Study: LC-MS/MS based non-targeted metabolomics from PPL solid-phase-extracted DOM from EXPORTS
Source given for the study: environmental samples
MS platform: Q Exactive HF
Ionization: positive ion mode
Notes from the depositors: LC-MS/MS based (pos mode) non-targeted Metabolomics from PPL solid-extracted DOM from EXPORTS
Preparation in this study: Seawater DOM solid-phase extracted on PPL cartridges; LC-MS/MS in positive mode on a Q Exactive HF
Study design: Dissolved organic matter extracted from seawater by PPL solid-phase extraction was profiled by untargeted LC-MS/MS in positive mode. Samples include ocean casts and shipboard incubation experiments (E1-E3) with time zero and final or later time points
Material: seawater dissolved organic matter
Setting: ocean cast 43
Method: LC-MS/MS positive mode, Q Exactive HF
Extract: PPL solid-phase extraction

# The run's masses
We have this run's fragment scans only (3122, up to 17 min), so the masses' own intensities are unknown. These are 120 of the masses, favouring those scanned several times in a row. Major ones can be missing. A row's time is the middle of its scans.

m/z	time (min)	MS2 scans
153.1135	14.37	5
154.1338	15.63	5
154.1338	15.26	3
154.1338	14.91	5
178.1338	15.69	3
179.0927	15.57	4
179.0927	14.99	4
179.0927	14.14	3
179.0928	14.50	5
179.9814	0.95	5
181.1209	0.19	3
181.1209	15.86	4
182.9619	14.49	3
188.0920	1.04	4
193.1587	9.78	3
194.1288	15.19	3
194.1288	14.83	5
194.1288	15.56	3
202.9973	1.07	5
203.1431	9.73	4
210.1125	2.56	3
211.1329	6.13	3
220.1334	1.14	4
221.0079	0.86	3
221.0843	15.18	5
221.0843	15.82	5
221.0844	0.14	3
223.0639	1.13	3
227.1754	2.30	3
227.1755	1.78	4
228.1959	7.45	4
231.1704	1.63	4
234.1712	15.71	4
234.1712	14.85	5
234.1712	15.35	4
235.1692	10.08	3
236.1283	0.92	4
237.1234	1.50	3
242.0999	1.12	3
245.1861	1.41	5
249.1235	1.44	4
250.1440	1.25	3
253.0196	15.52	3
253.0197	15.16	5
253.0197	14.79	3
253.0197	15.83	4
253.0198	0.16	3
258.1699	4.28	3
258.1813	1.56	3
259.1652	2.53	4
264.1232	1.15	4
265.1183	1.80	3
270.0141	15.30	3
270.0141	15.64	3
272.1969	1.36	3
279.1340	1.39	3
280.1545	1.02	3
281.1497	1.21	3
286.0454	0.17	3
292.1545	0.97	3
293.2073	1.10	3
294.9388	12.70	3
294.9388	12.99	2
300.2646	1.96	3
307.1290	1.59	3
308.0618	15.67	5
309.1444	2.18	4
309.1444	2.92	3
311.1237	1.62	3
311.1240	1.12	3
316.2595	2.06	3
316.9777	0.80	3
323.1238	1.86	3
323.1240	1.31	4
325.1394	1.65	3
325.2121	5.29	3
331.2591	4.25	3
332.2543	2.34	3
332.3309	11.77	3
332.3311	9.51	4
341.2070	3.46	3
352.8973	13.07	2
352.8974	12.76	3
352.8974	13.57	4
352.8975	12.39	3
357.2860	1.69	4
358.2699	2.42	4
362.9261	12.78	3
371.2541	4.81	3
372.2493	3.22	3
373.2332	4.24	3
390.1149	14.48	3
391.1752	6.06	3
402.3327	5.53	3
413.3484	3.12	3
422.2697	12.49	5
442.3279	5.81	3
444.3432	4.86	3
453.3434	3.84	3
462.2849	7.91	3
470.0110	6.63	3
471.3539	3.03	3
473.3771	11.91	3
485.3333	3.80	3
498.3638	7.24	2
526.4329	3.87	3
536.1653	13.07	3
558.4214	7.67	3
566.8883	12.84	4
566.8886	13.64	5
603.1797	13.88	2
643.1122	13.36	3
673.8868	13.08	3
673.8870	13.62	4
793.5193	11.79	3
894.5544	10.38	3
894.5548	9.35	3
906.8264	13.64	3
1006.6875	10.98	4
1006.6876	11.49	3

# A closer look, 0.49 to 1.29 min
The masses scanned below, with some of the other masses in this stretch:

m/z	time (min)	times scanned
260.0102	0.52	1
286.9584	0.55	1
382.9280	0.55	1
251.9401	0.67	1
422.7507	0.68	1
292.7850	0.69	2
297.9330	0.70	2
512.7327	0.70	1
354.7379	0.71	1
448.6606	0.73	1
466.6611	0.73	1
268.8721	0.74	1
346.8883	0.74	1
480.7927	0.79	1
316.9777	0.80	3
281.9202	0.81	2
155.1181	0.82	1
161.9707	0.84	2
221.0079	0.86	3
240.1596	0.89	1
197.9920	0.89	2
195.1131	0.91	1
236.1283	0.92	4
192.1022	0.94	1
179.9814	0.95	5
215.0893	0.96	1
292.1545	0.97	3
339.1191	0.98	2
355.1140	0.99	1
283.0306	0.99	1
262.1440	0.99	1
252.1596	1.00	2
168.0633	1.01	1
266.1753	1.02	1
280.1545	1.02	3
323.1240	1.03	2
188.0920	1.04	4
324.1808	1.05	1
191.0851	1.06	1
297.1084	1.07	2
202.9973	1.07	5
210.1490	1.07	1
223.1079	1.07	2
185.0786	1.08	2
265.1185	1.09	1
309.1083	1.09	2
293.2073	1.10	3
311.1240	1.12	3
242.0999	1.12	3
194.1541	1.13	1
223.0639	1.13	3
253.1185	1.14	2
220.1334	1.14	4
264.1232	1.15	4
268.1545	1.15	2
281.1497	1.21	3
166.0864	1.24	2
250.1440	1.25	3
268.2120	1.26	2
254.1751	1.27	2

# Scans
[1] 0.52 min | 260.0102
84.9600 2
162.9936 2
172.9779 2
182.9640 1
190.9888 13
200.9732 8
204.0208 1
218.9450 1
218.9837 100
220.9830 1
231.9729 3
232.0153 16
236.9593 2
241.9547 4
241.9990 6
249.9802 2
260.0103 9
Neutral losses: CO to 232.0153. Formula: undetermined. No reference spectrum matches.

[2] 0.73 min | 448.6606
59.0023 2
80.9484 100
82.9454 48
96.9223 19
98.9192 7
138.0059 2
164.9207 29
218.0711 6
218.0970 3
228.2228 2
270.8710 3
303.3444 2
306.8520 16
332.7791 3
Reads as inorganic or metal-containing ion. Confidence 0.80.

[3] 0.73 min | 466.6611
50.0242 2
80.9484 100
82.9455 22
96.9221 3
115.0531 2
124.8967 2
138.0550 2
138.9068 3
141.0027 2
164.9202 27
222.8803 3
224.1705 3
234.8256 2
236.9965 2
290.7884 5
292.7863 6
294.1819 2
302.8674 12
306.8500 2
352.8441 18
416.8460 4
Reads as inorganic or metal-containing ion. Confidence 0.80.

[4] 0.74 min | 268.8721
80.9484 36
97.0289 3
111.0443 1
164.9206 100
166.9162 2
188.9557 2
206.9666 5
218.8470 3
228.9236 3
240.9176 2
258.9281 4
Reads as inorganic or metal-containing ion. Confidence 0.80.

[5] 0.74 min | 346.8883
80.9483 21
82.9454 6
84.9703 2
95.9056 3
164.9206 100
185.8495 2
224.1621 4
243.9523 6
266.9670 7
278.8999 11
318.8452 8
Reads as inorganic or metal-containing ion. Confidence 0.80.

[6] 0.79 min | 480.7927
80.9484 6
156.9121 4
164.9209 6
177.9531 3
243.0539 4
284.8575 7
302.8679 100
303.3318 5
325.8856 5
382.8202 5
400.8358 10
Reads as inorganic or metal-containing ion. Confidence 0.80.

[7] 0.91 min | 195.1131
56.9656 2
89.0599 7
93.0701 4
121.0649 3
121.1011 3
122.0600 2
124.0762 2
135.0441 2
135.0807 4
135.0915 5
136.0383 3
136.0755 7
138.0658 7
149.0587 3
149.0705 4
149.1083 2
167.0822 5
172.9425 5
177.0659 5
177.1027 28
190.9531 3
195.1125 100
Neutral losses: H2O to 177.1027, C2H4 to 167.0822, C2H4O2 to 135.0915. Ion formula probably C10H15N2O2+. Confidence 0.79.

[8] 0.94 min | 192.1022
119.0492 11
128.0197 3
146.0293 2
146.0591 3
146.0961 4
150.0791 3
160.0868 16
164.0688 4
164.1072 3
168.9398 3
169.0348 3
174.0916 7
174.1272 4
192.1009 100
Neutral losses: H2O to 174.0916, CO to 164.1072, CH2O2 to 146.0961. Low-mass fragments fit 174.0916 C11H12NO+, 164.1072 C10H14NO+, 119.0492 C8H7O+. Formula: undetermined. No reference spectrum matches.

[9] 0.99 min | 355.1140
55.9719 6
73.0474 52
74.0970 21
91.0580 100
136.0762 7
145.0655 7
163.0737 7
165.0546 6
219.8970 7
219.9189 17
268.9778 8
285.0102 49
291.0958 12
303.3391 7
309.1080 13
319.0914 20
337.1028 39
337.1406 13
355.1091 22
Reads as siloxane background ion. Confidence 0.95.

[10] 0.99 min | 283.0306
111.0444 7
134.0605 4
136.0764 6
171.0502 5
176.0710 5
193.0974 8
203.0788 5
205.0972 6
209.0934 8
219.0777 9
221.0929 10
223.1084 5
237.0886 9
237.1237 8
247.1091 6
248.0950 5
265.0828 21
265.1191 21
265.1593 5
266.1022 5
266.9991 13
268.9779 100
Formula: undetermined. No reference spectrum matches.

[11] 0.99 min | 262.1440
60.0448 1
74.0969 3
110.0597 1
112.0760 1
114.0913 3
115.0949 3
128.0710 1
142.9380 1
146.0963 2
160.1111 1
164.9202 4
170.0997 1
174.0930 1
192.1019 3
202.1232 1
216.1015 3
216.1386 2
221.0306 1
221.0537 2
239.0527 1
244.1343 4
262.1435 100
Neutral losses: H2O to 244.1343, CH2O2 to 216.1386, C2H4O2 to 202.1232. Likely formula C15H19NO3 ([M+H]+, ion C15H20NO3+). Confidence 0.70.

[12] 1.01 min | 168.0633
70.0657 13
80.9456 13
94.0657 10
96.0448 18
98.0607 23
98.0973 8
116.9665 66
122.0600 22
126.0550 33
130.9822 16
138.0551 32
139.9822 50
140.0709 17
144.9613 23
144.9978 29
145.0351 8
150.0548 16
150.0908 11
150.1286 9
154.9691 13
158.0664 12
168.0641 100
Low-mass fragments fit 126.0550 C6H8NO2+, 98.0607 C5H8NO+, 96.0448 C5H6NO+, 70.0657 C4H8N+. Formula: undetermined. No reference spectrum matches.

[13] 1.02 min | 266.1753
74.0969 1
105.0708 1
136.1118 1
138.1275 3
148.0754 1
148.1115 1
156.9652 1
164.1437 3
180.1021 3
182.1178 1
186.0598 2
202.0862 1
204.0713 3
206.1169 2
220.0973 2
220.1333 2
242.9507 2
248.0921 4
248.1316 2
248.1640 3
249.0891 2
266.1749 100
Neutral losses: C2H6O to 220.1333. Likely formula C15H23NO3 ([M+H]+, ion C15H24NO3+).

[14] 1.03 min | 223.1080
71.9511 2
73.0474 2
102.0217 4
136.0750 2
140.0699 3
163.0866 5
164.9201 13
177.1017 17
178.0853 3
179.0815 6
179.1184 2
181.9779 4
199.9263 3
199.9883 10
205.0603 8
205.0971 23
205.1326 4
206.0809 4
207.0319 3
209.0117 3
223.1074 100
Neutral losses: H2O to 205.0971, C2H4O2 to 163.0866. Composition C11H15N2O3+; not identified further. This scan alone may not settle the call.

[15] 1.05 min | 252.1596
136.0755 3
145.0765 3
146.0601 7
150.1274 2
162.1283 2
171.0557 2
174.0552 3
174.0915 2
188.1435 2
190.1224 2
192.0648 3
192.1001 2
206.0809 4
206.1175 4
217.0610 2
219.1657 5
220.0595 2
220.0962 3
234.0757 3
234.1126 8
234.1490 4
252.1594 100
Neutral losses: H2O to 234.1490, C2H6O to 206.1175, CH2O2 + H2O to 188.1435. Ion formula probably C14H22NO3+.

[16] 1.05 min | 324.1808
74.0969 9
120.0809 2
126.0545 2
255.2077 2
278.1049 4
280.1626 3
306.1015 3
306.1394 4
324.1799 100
Ion formula probably C17H26NO5+. Another ion of the same compound would help confirm this.

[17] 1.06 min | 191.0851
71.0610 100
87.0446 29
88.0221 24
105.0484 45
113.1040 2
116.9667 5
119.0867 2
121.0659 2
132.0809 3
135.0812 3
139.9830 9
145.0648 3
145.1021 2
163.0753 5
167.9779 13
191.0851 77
Likely formula C7H14N2O2S ([M+H]+, ion C7H15N2O2S+). Confidence 0.77.

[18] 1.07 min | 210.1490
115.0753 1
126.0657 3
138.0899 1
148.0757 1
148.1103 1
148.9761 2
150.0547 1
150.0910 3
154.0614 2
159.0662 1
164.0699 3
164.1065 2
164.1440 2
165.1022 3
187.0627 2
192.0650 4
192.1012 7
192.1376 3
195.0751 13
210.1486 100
Neutral losses: CH2O2 to 164.1440, C2H6O to 164.1065. Composition C12H20NO2+; not identified further. This scan alone may not settle the call.

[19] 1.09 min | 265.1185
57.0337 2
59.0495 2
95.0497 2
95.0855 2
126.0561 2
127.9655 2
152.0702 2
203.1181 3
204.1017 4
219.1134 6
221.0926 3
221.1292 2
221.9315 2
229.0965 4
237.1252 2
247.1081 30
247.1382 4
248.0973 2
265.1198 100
Neutral losses: H2O to 247.1081, CH2O2 to 219.1134. Likely formula C13H16N2O4 ([M+H]+, ion C13H17N2O4+). Confidence 0.70.

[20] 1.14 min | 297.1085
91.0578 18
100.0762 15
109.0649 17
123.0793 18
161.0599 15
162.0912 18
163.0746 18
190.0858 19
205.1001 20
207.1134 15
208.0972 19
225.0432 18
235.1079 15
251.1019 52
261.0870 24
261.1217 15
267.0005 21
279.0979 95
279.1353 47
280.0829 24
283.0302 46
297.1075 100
Neutral losses: NH3 to 280.0829, H2O to 279.0979. Composition C13H17N2O6+; not identified further. This scan alone may not settle the call.

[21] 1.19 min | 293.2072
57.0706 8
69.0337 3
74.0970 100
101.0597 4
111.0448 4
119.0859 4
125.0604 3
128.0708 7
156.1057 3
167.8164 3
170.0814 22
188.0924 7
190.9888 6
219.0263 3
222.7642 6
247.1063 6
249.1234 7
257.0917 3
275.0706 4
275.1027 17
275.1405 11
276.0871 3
Ion formula probably C13H29N2O5+. Another ion of the same compound would help confirm this. Confidence 0.73.

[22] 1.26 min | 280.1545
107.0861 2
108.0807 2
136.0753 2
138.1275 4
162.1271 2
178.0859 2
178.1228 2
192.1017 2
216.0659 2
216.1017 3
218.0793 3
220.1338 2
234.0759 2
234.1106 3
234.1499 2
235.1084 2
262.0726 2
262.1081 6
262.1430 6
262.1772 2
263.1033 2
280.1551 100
Neutral losses: CH2O2 to 234.1499, C2H4O2 to 220.1338. Ion formula probably C15H22NO4+.

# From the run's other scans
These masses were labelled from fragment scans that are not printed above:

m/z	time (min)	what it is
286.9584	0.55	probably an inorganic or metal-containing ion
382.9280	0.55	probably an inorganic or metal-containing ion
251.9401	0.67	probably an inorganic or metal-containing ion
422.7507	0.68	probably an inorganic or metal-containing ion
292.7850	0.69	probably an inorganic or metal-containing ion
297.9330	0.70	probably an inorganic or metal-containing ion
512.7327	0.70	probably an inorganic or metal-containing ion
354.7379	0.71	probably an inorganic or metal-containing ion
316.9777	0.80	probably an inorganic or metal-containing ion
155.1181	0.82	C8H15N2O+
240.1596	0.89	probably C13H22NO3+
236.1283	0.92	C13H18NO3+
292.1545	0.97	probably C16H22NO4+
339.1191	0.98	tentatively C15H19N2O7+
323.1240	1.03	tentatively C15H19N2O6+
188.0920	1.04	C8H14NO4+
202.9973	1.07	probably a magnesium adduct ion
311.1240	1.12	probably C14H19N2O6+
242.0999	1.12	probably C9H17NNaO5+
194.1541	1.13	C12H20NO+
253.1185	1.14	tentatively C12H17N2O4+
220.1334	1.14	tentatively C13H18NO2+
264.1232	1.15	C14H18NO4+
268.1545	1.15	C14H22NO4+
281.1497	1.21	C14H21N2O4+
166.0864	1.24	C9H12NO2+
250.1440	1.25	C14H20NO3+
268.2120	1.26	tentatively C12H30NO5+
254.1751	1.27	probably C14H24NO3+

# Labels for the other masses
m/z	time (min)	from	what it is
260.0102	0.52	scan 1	unassigned
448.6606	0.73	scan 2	probably an inorganic or metal-containing ion
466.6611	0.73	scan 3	probably an inorganic or metal-containing ion
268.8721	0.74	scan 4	probably an inorganic or metal-containing ion
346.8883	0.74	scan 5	probably an inorganic or metal-containing ion
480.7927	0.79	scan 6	probably an inorganic or metal-containing ion
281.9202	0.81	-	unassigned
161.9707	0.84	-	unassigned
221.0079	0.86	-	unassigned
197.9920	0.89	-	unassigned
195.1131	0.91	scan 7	tentatively C10H15N2O2+
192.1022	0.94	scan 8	unassigned
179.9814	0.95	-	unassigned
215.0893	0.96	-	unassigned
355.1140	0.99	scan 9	probably a siloxane background ion
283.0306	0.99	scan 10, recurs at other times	unassigned (perhaps background, or a peak's tail)
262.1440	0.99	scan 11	probably C15H19NO3 [M+H]+
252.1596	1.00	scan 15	tentatively C14H22NO3+
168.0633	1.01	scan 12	unassigned
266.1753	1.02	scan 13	probably C15H23NO3 [M+H]+
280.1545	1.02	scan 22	tentatively C15H22NO4+
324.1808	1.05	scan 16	tentatively C17H26NO5+
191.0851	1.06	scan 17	probably C7H14N2O2S [M+H]+
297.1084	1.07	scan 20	probably C13H17N2O6+
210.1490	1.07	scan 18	probably C12H20NO2+
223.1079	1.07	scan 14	probably C11H15N2O3+
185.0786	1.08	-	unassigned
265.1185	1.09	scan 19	probably C13H16N2O4 [M+H]+
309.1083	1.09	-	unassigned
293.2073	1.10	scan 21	tentatively C13H29N2O5+
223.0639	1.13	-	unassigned